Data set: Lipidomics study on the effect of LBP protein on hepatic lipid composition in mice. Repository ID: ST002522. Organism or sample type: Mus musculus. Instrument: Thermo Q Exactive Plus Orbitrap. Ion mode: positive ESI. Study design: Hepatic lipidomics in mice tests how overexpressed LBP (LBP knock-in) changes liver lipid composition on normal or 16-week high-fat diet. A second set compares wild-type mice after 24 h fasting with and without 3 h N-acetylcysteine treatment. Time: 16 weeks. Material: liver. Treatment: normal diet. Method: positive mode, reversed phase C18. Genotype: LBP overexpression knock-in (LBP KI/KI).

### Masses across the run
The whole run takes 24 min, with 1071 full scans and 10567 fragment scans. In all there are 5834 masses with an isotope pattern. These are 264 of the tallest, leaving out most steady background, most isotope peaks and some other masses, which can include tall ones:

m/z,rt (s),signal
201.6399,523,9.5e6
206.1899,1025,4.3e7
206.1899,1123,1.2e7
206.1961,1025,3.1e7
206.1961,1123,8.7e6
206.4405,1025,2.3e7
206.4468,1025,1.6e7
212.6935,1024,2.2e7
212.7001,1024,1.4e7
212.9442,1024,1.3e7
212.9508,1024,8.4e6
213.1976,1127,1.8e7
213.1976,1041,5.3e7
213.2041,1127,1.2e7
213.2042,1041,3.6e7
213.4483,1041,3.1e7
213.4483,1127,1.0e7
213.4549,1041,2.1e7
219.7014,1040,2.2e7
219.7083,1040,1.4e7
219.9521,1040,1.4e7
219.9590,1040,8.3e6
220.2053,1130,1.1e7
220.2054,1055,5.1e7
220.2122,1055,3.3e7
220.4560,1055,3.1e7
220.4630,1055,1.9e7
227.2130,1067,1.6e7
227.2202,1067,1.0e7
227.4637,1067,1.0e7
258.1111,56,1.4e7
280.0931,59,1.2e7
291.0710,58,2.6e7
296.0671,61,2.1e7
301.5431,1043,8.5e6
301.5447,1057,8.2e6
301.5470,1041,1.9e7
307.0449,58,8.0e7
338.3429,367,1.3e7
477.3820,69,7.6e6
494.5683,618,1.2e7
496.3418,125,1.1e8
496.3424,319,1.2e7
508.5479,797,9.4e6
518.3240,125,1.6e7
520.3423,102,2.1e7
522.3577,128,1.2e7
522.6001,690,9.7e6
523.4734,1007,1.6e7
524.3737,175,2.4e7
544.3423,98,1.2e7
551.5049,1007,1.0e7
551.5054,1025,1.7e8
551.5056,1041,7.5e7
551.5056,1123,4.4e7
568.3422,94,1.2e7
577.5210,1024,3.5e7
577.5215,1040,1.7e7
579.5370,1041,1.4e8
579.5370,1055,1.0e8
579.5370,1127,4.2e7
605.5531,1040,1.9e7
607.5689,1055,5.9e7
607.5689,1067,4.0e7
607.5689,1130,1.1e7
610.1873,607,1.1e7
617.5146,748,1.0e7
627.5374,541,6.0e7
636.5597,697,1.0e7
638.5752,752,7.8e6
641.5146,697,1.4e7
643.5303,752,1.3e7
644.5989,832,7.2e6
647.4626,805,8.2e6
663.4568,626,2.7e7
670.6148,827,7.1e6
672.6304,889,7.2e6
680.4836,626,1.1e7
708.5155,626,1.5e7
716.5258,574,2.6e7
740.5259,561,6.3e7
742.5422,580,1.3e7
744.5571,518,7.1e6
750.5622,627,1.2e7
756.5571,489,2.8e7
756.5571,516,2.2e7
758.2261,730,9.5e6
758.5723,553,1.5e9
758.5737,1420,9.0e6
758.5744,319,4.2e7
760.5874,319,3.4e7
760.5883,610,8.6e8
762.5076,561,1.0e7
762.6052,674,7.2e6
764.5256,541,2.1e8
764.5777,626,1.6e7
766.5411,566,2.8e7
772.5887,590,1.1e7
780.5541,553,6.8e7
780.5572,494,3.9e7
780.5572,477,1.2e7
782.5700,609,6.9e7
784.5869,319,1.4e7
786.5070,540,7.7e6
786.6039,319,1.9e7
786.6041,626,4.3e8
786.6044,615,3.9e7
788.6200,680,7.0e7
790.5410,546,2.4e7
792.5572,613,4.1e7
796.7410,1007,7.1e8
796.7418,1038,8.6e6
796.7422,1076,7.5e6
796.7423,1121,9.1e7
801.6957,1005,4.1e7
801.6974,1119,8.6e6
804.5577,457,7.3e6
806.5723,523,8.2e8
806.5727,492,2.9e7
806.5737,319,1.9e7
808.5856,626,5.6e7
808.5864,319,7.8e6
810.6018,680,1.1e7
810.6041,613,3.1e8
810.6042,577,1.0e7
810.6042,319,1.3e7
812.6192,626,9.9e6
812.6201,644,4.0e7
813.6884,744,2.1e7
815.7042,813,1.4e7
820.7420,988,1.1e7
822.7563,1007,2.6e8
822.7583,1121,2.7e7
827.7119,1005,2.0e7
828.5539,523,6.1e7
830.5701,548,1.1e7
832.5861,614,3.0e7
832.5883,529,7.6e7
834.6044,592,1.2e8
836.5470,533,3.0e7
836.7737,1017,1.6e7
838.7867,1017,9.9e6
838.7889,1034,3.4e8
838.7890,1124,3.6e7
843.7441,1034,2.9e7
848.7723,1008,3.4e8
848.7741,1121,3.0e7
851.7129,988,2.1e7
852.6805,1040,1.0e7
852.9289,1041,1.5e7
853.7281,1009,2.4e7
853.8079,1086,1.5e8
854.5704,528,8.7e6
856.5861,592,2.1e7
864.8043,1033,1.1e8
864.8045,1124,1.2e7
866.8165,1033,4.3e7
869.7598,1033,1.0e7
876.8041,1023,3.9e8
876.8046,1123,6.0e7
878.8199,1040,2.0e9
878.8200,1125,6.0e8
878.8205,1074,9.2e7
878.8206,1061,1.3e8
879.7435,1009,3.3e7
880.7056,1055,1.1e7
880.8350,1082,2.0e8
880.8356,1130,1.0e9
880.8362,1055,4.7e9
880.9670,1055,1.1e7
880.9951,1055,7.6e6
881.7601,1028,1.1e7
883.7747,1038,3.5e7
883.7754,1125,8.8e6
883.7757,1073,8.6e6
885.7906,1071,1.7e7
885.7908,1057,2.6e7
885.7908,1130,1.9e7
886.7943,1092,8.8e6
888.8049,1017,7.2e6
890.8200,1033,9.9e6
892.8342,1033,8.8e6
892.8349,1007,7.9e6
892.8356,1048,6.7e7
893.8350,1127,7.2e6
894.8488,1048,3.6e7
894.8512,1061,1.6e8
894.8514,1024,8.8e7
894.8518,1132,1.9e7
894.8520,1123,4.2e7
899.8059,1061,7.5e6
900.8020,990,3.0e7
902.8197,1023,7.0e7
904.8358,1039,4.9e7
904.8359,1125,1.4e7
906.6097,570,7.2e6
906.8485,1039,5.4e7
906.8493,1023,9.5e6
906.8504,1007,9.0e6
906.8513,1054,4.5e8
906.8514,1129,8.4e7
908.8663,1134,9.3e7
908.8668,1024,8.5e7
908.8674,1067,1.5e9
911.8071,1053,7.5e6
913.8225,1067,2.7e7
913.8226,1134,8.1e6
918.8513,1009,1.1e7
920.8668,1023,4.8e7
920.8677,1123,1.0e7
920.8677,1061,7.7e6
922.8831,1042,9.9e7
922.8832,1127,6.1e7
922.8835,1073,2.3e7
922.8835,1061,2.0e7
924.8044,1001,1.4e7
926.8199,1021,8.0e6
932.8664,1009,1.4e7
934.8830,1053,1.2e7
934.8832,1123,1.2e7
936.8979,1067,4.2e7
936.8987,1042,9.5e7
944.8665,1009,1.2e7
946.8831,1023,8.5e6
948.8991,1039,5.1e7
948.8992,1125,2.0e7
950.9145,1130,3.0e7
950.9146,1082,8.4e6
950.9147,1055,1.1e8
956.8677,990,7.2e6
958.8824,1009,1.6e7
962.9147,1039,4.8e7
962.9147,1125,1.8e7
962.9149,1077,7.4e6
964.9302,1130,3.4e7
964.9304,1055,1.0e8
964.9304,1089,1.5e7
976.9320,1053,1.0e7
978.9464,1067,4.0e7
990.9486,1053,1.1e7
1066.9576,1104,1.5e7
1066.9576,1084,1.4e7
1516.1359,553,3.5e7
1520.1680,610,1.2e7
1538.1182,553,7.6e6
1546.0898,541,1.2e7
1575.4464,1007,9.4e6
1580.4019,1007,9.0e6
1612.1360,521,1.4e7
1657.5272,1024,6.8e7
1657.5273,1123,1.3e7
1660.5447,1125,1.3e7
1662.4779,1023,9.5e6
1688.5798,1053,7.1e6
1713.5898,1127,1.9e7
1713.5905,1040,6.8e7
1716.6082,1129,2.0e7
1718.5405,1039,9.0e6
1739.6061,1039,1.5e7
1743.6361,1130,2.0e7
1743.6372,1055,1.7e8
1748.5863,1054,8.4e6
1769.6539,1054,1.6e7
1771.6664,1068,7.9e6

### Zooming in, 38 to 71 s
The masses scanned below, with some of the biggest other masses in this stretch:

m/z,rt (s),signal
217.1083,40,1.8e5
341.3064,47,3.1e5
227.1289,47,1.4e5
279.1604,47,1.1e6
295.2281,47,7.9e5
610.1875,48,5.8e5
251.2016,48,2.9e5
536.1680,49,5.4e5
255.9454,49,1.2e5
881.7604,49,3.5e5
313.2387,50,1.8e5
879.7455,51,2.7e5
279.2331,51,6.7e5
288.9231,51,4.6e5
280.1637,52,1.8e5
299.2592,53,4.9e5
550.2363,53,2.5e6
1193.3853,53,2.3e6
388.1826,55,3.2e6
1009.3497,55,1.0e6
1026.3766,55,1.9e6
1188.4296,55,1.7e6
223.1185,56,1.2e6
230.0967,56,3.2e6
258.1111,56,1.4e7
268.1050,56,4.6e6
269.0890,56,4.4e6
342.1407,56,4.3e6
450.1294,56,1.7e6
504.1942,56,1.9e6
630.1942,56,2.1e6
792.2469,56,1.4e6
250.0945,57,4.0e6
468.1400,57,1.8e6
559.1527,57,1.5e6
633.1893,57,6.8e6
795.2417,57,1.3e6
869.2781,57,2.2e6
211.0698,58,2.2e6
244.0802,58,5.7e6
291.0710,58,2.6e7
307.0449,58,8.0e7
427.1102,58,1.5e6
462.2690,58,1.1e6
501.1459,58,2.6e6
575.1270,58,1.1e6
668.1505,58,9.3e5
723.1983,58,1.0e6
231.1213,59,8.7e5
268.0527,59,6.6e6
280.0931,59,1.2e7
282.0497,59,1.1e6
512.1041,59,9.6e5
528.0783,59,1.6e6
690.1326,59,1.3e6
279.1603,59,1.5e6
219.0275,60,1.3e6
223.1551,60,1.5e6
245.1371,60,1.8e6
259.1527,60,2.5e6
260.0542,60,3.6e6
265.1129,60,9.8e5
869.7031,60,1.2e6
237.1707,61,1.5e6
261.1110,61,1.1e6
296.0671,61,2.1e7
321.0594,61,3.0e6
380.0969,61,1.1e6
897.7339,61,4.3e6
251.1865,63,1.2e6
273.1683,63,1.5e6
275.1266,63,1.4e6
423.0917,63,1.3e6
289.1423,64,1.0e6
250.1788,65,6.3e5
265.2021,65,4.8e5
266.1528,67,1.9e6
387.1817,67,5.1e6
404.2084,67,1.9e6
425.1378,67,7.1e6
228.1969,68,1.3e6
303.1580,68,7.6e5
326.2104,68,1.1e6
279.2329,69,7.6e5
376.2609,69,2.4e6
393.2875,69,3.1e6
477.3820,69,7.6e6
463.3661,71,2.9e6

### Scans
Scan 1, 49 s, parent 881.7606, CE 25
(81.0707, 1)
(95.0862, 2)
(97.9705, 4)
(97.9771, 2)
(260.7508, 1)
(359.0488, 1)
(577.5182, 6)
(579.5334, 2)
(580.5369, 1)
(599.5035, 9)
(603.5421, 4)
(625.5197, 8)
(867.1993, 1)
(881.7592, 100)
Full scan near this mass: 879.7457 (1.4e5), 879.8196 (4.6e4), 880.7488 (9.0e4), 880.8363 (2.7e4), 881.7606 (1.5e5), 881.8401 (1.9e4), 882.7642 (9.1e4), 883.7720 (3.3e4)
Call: Ion formula C55H102NaO6+; adduct and structure open. This scan alone may not settle the call.

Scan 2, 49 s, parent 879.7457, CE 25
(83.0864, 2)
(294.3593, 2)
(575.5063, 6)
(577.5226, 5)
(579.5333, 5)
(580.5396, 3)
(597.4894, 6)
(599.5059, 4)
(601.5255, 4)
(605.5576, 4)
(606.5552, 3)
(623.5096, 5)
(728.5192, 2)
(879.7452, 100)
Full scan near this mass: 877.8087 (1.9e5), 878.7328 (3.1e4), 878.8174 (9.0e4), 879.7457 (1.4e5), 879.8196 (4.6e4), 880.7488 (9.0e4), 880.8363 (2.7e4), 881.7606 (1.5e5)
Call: Likely formula C55H100O6 ([M+Na]+, ion C55H100NaO6+). Class: Glycerolipids. This scan alone may not settle the call.
Peaks:
83.0864 C6H11+
597.4894 C37H66NaO4+
599.5059 C37H68NaO4+
601.5255 C39H69O4+
605.5576 C39H73O4+
879.7452 C55H100NaO6+ (precursor)

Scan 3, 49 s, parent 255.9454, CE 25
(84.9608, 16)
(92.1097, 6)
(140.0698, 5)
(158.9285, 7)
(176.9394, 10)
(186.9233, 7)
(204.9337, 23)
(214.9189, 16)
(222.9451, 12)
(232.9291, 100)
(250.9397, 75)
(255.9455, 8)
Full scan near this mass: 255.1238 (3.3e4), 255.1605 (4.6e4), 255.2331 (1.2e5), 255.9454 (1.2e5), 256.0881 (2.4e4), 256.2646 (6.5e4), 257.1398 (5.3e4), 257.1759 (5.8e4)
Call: Reads as inorganic or metal-containing ion. The spectrum may be mixed.

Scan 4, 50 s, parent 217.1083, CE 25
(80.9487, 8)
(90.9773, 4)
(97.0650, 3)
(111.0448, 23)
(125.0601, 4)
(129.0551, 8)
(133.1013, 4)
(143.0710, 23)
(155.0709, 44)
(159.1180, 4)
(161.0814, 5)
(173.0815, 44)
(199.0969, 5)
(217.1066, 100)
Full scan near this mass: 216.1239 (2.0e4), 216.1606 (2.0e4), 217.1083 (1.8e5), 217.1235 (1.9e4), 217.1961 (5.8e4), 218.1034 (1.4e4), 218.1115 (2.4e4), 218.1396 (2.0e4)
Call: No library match. No confident formula. Fragments with one fitting formula: 111.0448 C6H7O2+.

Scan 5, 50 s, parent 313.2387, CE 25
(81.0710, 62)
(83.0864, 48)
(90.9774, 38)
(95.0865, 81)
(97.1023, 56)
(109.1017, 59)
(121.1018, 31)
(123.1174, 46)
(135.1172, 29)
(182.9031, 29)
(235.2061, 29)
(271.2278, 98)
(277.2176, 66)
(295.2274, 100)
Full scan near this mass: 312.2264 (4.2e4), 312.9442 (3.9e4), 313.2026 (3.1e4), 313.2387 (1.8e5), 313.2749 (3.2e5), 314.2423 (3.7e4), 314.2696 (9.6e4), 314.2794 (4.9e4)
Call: Ion formula C18H33O4+; adduct and structure open. The spectrum may be mixed.
Peaks:
81.0710 C6H9+
83.0864 C6H11+
95.0865 C7H11+
97.1023 C7H13+
109.1017 C8H13+
121.1018 C9H13+
123.1174 C9H15+
135.1172 C10H15+
277.2176 C18H29O2+ loss of 2 H2O

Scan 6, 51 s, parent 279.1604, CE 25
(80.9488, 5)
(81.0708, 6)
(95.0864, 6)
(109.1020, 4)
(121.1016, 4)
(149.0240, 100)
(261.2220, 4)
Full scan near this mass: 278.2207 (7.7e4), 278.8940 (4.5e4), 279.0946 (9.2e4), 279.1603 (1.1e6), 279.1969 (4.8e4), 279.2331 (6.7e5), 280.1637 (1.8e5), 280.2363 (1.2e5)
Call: Likely formula C16H22O4 ([M+H]+, ion C16H23O4+). Class: Benzene and substituted derivatives.
Peaks:
81.0708 C6H9+
95.0864 C7H11+
109.1020 C8H13+
149.0240 C8H5O3+

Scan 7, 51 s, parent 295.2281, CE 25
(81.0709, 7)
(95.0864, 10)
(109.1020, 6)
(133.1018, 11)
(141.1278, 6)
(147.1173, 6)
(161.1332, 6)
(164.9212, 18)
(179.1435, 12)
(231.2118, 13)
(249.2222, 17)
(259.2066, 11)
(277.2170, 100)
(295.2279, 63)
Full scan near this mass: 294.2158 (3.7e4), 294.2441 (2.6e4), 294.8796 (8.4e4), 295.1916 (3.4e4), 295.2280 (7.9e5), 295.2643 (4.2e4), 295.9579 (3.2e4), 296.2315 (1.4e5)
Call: Ion formula C18H31O3+; adduct and structure open.

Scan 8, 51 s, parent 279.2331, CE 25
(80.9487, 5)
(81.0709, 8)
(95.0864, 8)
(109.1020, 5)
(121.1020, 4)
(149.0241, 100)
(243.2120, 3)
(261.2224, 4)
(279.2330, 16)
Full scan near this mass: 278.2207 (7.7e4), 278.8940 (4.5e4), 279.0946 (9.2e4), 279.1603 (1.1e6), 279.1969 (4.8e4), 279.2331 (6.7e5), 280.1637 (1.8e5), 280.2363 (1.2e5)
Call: Ion formula C18H31O2+; adduct and structure open. Some main peaks are unassigned, so the spectrum may be mixed. The spectrum may be mixed.

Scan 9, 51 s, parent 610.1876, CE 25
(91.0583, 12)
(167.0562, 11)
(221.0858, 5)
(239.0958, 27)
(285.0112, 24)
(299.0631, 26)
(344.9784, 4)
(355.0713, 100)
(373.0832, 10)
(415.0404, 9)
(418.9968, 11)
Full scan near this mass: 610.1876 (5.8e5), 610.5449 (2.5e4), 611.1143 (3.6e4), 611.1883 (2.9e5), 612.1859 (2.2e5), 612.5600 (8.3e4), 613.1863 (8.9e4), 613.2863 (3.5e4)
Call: Reads as siloxane background ion.

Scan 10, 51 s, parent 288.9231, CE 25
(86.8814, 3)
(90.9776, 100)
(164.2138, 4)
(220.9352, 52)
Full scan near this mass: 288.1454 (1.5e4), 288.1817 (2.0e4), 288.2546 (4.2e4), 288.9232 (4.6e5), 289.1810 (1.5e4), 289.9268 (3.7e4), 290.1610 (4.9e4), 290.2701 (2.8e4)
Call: Reads as inorganic or metal-containing ion.

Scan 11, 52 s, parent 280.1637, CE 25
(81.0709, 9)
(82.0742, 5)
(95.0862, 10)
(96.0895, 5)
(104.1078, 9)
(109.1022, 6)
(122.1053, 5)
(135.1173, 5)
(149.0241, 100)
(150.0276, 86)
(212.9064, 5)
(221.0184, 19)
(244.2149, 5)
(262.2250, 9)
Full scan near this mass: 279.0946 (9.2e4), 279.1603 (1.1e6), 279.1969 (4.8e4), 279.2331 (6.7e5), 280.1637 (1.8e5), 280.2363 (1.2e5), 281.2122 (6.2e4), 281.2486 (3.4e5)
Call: Ion formula C16H23O4+; adduct and structure open. The selected precursor is its M+1 isotope peak. The spectrum may be mixed.

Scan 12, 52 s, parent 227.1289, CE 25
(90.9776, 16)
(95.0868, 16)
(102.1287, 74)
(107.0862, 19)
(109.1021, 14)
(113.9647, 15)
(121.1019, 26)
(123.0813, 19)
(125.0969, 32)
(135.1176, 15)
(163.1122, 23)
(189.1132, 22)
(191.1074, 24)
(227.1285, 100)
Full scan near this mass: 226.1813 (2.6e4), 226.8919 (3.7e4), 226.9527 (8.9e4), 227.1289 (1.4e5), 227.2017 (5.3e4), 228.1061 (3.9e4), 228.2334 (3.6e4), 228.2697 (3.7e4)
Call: Likely formula C12H18O4 ([M+H]+, ion C12H19O4+). The spectrum may be mixed.
Structure candidates for C12H18O4 [M+H]+, most likely first:
bis(prop-2-enyl) hexanedioate, C=CCOC(=O)CCCCC(=O)OCC=C, p=16%
C#CCOC(=O)CCCCCCCC(=O)O (in silico), p=9%
[(2E,6E)-8-acetyloxyocta-2,6-dienyl] acetate, CC(=O)OCC=CCCC=CCOC(C)=O, p=6%
something else, p=69%
Peaks:
95.0868 C7H11+
107.0862 C8H11+
109.1021 C8H13+
121.1019 C9H13+
123.0813 C8H11O+
125.0969 C8H13O+
135.1176 C10H15+ loss of C2H4O4
163.1122 C11H15O+ loss of CH2O2 + H2O
189.1132 C9H17O4+ loss of C3H2
191.1074 C12H15O2+ loss of 2 H2O
227.1285 C12H19O4+ (precursor)

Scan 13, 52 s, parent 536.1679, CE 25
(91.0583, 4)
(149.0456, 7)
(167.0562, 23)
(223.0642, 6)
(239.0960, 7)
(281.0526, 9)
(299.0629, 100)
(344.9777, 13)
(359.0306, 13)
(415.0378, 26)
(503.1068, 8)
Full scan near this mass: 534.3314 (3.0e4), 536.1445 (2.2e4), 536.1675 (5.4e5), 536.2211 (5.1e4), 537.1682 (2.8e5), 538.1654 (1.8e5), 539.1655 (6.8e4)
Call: Reads as siloxane background ion.

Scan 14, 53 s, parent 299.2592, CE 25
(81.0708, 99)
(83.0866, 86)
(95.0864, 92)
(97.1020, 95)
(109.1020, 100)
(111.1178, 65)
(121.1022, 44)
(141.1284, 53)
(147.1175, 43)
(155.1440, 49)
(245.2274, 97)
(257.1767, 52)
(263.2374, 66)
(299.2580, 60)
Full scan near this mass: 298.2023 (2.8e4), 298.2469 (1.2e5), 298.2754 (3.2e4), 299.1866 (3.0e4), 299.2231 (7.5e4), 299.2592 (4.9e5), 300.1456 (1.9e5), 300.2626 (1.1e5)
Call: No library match. No confident formula. Mass differences fit 3 H2O to 245.2274. Fragments with one fitting formula: 155.1440 C10H19O+, 141.1284 C9H17O+, 111.1178 C8H15+, 109.1020 C8H13+, 97.1020 C7H13+, 95.0864 C7H11+, 83.0866 C6H11+, 81.0708 C6H9+.

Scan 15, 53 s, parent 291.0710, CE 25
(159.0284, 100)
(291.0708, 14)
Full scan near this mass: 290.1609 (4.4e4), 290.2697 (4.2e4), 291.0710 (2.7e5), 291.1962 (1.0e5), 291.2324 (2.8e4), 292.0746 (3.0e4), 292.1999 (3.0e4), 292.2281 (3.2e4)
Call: [M+Na]+ of C10H12N4O5, probably Inosine, O=c1nc[nH]c2c1ncn2C1OC(CO)C(O)C1O. Class: Purine nucleosides. Another ion of the same compound would help confirm this.

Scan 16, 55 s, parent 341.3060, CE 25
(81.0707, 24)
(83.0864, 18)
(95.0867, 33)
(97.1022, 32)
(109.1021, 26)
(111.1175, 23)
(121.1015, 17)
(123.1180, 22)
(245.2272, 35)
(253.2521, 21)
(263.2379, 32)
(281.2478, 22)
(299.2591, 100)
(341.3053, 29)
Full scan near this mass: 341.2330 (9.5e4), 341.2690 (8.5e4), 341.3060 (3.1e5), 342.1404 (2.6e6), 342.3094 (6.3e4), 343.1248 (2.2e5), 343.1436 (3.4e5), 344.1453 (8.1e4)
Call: Likely formula C21H40O3 ([M+H]+, ion C21H41O3+).
Peaks:
81.0707 C6H9+
83.0864 C6H11+
95.0867 C7H11+
97.1022 C7H13+
109.1021 C8H13+
111.1175 C8H15+
121.1015 C9H13+
123.1180 C9H15+
341.3053 C21H41O3+ (precursor)

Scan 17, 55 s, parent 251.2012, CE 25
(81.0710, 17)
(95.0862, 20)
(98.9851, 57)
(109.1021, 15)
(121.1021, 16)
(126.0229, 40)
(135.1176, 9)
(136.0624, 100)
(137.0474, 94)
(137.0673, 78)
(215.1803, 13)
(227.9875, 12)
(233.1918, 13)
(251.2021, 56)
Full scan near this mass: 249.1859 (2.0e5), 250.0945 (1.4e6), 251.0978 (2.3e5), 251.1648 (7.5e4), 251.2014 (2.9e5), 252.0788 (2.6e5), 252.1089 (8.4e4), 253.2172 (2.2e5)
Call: Ion formula C16H27O2+; adduct and structure open. This scan alone may not settle the call. Some main peaks are unassigned, so the spectrum may be mixed. The spectrum may be mixed.

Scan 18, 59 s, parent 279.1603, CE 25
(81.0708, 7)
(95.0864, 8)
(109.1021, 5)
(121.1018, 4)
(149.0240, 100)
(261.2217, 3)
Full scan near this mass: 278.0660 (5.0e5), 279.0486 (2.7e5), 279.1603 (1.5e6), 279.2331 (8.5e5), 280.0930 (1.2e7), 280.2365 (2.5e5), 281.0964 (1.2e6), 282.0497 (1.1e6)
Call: Likely formula C16H22O4 ([M+H]+, ion C16H23O4+). Class: Benzene and substituted derivatives.
Peaks:
81.0708 C6H9+
95.0864 C7H11+
109.1021 C8H13+
149.0240 C8H5O3+

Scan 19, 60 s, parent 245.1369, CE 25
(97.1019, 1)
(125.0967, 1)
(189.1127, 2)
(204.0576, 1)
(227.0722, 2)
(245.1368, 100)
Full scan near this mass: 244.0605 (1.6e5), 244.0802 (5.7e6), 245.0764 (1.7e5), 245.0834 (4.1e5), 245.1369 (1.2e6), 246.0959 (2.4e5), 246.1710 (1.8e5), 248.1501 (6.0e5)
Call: Ion formula C10H22NaO5+; adduct and structure open. Another ion of the same compound would help confirm this.

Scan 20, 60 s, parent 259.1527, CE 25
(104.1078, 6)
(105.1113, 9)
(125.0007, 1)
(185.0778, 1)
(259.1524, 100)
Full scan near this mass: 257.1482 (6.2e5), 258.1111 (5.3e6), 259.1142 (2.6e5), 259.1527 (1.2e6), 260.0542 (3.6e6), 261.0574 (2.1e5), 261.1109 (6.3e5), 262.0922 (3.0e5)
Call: Ion formula C11H24NaO5+; adduct and structure open. Another ion of the same compound would help confirm this.

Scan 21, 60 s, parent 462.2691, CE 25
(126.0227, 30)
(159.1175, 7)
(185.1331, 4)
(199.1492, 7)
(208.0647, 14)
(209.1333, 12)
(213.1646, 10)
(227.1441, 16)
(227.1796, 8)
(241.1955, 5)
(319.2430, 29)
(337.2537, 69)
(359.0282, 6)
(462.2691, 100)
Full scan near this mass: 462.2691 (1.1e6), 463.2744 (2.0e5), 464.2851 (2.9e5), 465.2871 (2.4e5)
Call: Ion formula probably C26H40NO4S+.

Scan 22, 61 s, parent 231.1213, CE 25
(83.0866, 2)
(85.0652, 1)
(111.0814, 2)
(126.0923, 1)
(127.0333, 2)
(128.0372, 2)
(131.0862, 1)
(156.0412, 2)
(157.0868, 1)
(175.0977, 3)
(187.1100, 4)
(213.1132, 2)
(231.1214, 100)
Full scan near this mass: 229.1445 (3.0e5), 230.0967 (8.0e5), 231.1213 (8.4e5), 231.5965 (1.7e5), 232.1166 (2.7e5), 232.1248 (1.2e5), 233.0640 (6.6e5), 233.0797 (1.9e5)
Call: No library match. No confident formula. Fragments with one fitting formula: 131.0862 C10H11+, 126.0923 C7H12NO+, 85.0652 C5H9O+.

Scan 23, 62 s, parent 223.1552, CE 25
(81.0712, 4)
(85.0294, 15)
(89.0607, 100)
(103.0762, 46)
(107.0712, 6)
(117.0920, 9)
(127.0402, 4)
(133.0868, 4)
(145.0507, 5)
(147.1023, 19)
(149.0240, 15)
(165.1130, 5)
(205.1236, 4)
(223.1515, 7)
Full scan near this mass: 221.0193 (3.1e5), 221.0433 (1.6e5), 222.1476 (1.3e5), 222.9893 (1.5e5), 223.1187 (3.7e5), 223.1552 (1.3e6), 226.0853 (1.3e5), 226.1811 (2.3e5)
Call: Comes out with scan 19, and the two masses fit one molecule, C10H22O5, as [M+Na]+ there and [M+H]+ here. That would make the ion C10H23O5+.
Structure candidates for C10H22O5 [M+H]+, most likely first:
Tetraglyme, COCCOCCOCCOCCOC, p=6%
3,6,9,12-Tetraoxatetradecan-1-ol, CCOCCOCCOCCOCCO, p=4%
something else, p=90%
Peaks:
85.0294 C4H5O2+
89.0607 C4H9O2+
103.0762 C5H11O2+
107.0712 C4H11O3+
117.0920 C6H13O2+
147.1023 C7H15O3+ loss of C3H8O2
165.1130 C7H17O4+ loss of C3H6O

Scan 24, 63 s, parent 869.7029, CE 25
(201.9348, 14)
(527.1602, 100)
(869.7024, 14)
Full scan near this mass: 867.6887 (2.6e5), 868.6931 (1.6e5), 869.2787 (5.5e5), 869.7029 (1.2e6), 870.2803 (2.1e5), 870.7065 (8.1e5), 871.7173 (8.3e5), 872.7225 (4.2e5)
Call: Ion formula probably C53H98KO6+. Another ion of the same compound would help confirm this. Some main peaks are unassigned, so the spectrum may be mixed.

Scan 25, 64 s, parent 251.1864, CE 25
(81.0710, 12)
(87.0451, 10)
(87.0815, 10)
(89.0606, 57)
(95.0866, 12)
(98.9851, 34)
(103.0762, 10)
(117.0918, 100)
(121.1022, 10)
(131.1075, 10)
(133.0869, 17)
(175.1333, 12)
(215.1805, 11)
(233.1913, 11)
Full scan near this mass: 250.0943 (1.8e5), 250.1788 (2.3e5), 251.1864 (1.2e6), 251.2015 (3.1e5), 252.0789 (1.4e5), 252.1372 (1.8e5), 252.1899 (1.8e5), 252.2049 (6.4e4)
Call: Likely formula C12H26O5 ([M+H]+, ion C12H27O5+). Class: Organooxygen compounds.
Peaks:
81.0710 C6H9+
87.0451 C4H7O2+
87.0815 C5H11O+
89.0606 C4H9O2+
95.0866 C7H11+
103.0762 C5H11O2+
117.0918 C6H13O2+
121.1022 C9H13+
131.1075 C7H15O2+
133.0869 C6H13O3+

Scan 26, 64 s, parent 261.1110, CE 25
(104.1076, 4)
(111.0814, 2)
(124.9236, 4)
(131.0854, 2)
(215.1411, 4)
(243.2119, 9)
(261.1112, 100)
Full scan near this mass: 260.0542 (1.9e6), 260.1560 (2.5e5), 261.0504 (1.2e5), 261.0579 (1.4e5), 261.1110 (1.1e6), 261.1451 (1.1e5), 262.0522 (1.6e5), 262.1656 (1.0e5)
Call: Appears at about the same time as scan 23, and together they fit one molecule, C10H22O5, as [M+H]+ there and [M+K]+ here. The ion is then C10H22KO5+.

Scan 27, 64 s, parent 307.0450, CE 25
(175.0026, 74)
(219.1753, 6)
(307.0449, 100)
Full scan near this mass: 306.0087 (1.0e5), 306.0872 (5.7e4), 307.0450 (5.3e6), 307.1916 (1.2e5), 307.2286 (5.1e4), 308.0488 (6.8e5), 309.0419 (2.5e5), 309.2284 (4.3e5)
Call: Elutes with scan 15, and the two masses fit one molecule, C10H12N4O5, as [M+Na]+ there and [M+K]+ here. [M+K]+ of C10H12N4O5, probably Inosine, O=c1nc[nH]c2c1ncn2C1OC(CO)C(O)C1O. Class: Purine nucleosides. Another ion of the same compound would help confirm this.
Peaks:
175.0026 C5H4KN4O+
307.0449 C10H12KN4O5+ (precursor)

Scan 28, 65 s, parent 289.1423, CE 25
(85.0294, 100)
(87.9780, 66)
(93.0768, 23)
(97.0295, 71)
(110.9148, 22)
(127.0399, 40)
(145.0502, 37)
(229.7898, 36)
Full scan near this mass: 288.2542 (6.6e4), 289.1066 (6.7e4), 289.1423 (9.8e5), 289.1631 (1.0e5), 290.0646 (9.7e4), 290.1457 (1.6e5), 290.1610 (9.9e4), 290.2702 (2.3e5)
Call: Comes out with scan 25, and together they fit one molecule, C12H26O5, as [M+H]+ there and [M+K]+ here. From this scan alone: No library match. Formula candidates: C15H22NaO4+ 0.17. Fragments with one fitting formula: 127.0399 C6H7O3+, 97.0295 C5H5O2+, 85.0294 C4H5O2+.

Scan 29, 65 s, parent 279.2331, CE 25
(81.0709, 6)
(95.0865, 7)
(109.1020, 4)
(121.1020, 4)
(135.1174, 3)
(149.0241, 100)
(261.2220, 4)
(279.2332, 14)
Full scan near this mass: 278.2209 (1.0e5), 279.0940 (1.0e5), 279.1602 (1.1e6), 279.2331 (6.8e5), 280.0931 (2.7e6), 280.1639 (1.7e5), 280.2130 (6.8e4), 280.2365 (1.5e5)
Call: Ion formula C18H31O2+; adduct and structure open. Some main peaks are unassigned, so the spectrum may be mixed. The spectrum may be mixed.

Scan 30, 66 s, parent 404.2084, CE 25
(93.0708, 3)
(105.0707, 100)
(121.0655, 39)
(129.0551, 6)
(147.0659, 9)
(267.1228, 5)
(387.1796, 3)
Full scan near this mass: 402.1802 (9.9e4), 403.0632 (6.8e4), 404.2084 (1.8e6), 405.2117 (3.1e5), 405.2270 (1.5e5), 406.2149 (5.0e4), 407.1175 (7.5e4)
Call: Likely formula C22H26O6 ([M+NH4]+, ion C22H30NO6+).
Structure candidates for C22H26O6 [M+NH4]+, most likely first:
Cc1ccc(C2OC3COC(c4ccc(C)cc4)OC3C(C(O)CO)O2)cc1, p=47%
Cc1ccc(C2OCC(C(O)C(O)C3COC(c4ccc(C)cc4)O3)O2)cc1, p=9%
Cc1ccccc1C1OC2COC(c3ccccc3C)OC2C(C(O)CO)O1, p=4%
Cc1ccc(C2OCC(C3OC(c4ccc(C)cc4)OC3C(O)CO)O2)cc1, p=3%
something else, p=37%
Peaks:
105.0707 C8H9+
121.0655 C8H9O+
129.0551 C6H9O3+
147.0659 C6H11O4+

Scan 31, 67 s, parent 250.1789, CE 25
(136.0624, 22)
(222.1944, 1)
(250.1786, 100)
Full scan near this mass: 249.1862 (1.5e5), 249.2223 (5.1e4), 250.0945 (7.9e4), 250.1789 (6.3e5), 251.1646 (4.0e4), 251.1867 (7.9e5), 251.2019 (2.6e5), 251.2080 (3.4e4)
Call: Ion formula C13H25NNaO2+; adduct and structure open. Another ion of the same compound would help confirm this.

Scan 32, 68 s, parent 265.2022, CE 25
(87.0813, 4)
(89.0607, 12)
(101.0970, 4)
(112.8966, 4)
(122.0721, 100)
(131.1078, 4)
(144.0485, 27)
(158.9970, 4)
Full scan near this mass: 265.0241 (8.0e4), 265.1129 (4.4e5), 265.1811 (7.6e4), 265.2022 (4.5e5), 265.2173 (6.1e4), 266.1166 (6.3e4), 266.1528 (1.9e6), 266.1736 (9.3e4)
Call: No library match. No confident formula. Fragments with one fitting formula: 122.0721 C6H8N3+, 89.0607 C4H9O2+. The spectrum may be mixed.

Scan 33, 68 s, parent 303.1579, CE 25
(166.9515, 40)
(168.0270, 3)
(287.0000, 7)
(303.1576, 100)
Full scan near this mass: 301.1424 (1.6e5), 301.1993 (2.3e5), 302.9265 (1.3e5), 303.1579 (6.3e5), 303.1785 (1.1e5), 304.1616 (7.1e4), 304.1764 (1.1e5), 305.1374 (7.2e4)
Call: Ion formula probably C16H24NaO4+.

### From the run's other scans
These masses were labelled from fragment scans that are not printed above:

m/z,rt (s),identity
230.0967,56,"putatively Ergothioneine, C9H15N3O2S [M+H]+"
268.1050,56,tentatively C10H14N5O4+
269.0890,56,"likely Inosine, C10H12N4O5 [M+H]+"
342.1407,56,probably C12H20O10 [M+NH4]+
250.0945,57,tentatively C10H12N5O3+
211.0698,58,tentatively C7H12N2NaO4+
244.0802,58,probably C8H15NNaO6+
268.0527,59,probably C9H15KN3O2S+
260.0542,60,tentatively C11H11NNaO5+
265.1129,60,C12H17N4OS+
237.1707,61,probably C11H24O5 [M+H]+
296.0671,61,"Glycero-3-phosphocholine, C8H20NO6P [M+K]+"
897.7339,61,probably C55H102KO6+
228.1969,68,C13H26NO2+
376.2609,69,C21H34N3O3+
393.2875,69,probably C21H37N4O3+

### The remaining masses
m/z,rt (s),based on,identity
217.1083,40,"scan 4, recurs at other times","unassigned (perhaps background, or a peak's tail)"
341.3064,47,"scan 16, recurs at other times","probably C21H40O3 [M+H]+ (perhaps background, or a peak's tail)"
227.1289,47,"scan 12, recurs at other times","probably C12H18O4 [M+H]+ (the spectrum may be mixed) (perhaps background, or a peak's tail)"
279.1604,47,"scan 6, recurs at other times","probably C16H22O4 [M+H]+ (perhaps background, or a peak's tail)"
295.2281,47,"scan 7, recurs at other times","probably C18H31O3+ (perhaps background, or a peak's tail)"
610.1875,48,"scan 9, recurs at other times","probably a siloxane background ion (perhaps background, or a peak's tail)"
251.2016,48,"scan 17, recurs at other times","probably C16H27O2+ (the spectrum may be mixed) (perhaps background, or a peak's tail)"
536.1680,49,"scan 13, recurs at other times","probably a siloxane background ion (perhaps background, or a peak's tail)"
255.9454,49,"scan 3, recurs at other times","probably an inorganic or metal-containing ion (perhaps background, or a peak's tail)"
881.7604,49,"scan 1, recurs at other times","probably C55H102NaO6+ (perhaps background, or a peak's tail)"
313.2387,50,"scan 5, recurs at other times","C18H33O4+ (the spectrum may be mixed) (perhaps background, or a peak's tail)"
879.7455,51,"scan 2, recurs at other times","probably C55H100O6 [M+Na]+ (perhaps background, or a peak's tail)"
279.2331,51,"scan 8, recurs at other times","probably C18H31O2+ (the spectrum may be mixed) (perhaps background, or a peak's tail)"
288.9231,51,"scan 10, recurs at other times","probably an inorganic or metal-containing ion (perhaps background, or a peak's tail)"
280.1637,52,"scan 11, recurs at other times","perhaps an isotope peak of C16H23O4+ (perhaps background, or a peak's tail)"
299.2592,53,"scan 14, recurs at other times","unassigned (perhaps background, or a peak's tail)"
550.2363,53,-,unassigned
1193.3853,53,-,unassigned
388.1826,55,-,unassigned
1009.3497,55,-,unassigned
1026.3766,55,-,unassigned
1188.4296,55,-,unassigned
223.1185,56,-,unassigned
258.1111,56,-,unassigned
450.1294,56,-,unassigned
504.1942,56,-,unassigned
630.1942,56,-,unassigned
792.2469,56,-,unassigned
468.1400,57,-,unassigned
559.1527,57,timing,probably [2M+Na]+ of the molecule that gives 307.0449 (likely Inosine)
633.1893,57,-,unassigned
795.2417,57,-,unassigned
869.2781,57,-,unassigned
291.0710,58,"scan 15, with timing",probably [M+Na]+ of the molecule that gives 307.0449 (likely Inosine)
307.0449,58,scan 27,"likely Inosine, C10H12N4O5 [M+K]+"
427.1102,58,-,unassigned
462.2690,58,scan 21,tentatively C26H40NO4S+
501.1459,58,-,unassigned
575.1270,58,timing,probably [2M+K]+ of the molecule that gives 307.0449 (likely Inosine)
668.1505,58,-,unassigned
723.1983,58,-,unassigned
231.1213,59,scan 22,unassigned
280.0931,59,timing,probably [M+Na]+ of the molecule that gives 296.0671 (Glycero-3-phosphocholine)
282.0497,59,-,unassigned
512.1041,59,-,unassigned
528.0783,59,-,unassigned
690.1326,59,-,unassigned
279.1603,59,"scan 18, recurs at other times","probably C16H22O4 [M+H]+ (perhaps background, or a peak's tail)"
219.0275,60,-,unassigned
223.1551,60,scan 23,probably C10H22O5 [M+H]+
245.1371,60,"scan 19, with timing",probably [M+Na]+ of the molecule that gives 223.1551 (C10H22O5)
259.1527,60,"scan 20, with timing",probably [M+Na]+ of the molecule that gives 237.1707 (C11H24O5)
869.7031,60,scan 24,tentatively C53H98KO6+ (the spectrum may be mixed)
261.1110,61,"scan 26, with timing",probably [M+K]+ of the molecule that gives 223.1551 (C10H22O5)
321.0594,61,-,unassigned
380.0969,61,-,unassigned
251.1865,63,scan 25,probably C12H26O5 [M+H]+
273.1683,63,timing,probably [M+Na]+ of the molecule that gives 251.1865 (C12H26O5)
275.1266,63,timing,probably [M+K]+ of the molecule that gives 237.1707 (C11H24O5)
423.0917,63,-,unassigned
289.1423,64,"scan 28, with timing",probably [M+K]+ of the molecule that gives 251.1865 (C12H26O5)
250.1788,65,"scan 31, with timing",probably [M+Na]+ of the molecule that gives 228.1969 (C13H25NO2)
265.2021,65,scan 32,unassigned
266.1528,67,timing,probably [M+K]+ of the molecule that gives 228.1969 (C13H25NO2)
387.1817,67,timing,probably [M+H]+ of the molecule that gives 404.2084 (C22H26O6)
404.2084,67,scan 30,probably C22H26O6 [M+NH4]+
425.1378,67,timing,probably [M+K]+ of the molecule that gives 404.2084 (C22H26O6)
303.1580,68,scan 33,tentatively C16H24NaO4+
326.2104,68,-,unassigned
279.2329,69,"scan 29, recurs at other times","probably C18H31O2+ (the spectrum may be mixed) (perhaps background, or a peak's tail)"
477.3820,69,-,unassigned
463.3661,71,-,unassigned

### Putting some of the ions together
- At 58 s, 4 masses probably come from one molecule, likely Inosine (C10H12N4O5): 307.0449 [M+K]+, 291.0710 [M+Na]+, 559.1527 [2M+Na]+ and 575.1270 [2M+K]+.
- At 60 s, 3 masses probably come from one molecule, C10H22O5: 223.1551 [M+H]+, 245.1371 [M+Na]+ and 261.1110 [M+K]+.
- At 61 s, 2 masses probably come from one molecule, Glycero-3-phosphocholine (C8H20NO6P): 296.0671 [M+K]+ and 280.0931 [M+Na]+.
- At 61 s, 3 masses probably come from one molecule, C11H24O5: 237.1707 [M+H]+, 259.1527 [M+Na]+ and 275.1266 [M+K]+.
- At 63 s, 3 masses probably come from one molecule, C12H26O5: 251.1865 [M+H]+, 273.1683 [M+Na]+ and 289.1423 [M+K]+.
- At 67 s, 3 masses probably come from one molecule, C22H26O6: 404.2084 [M+NH4]+, 387.1817 [M+H]+ and 425.1378 [M+K]+.
- At 68 s, 3 masses probably come from one molecule, C13H25NO2: 228.1969 [M+H]+, 250.1788 [M+Na]+ and 266.1528 [M+K]+.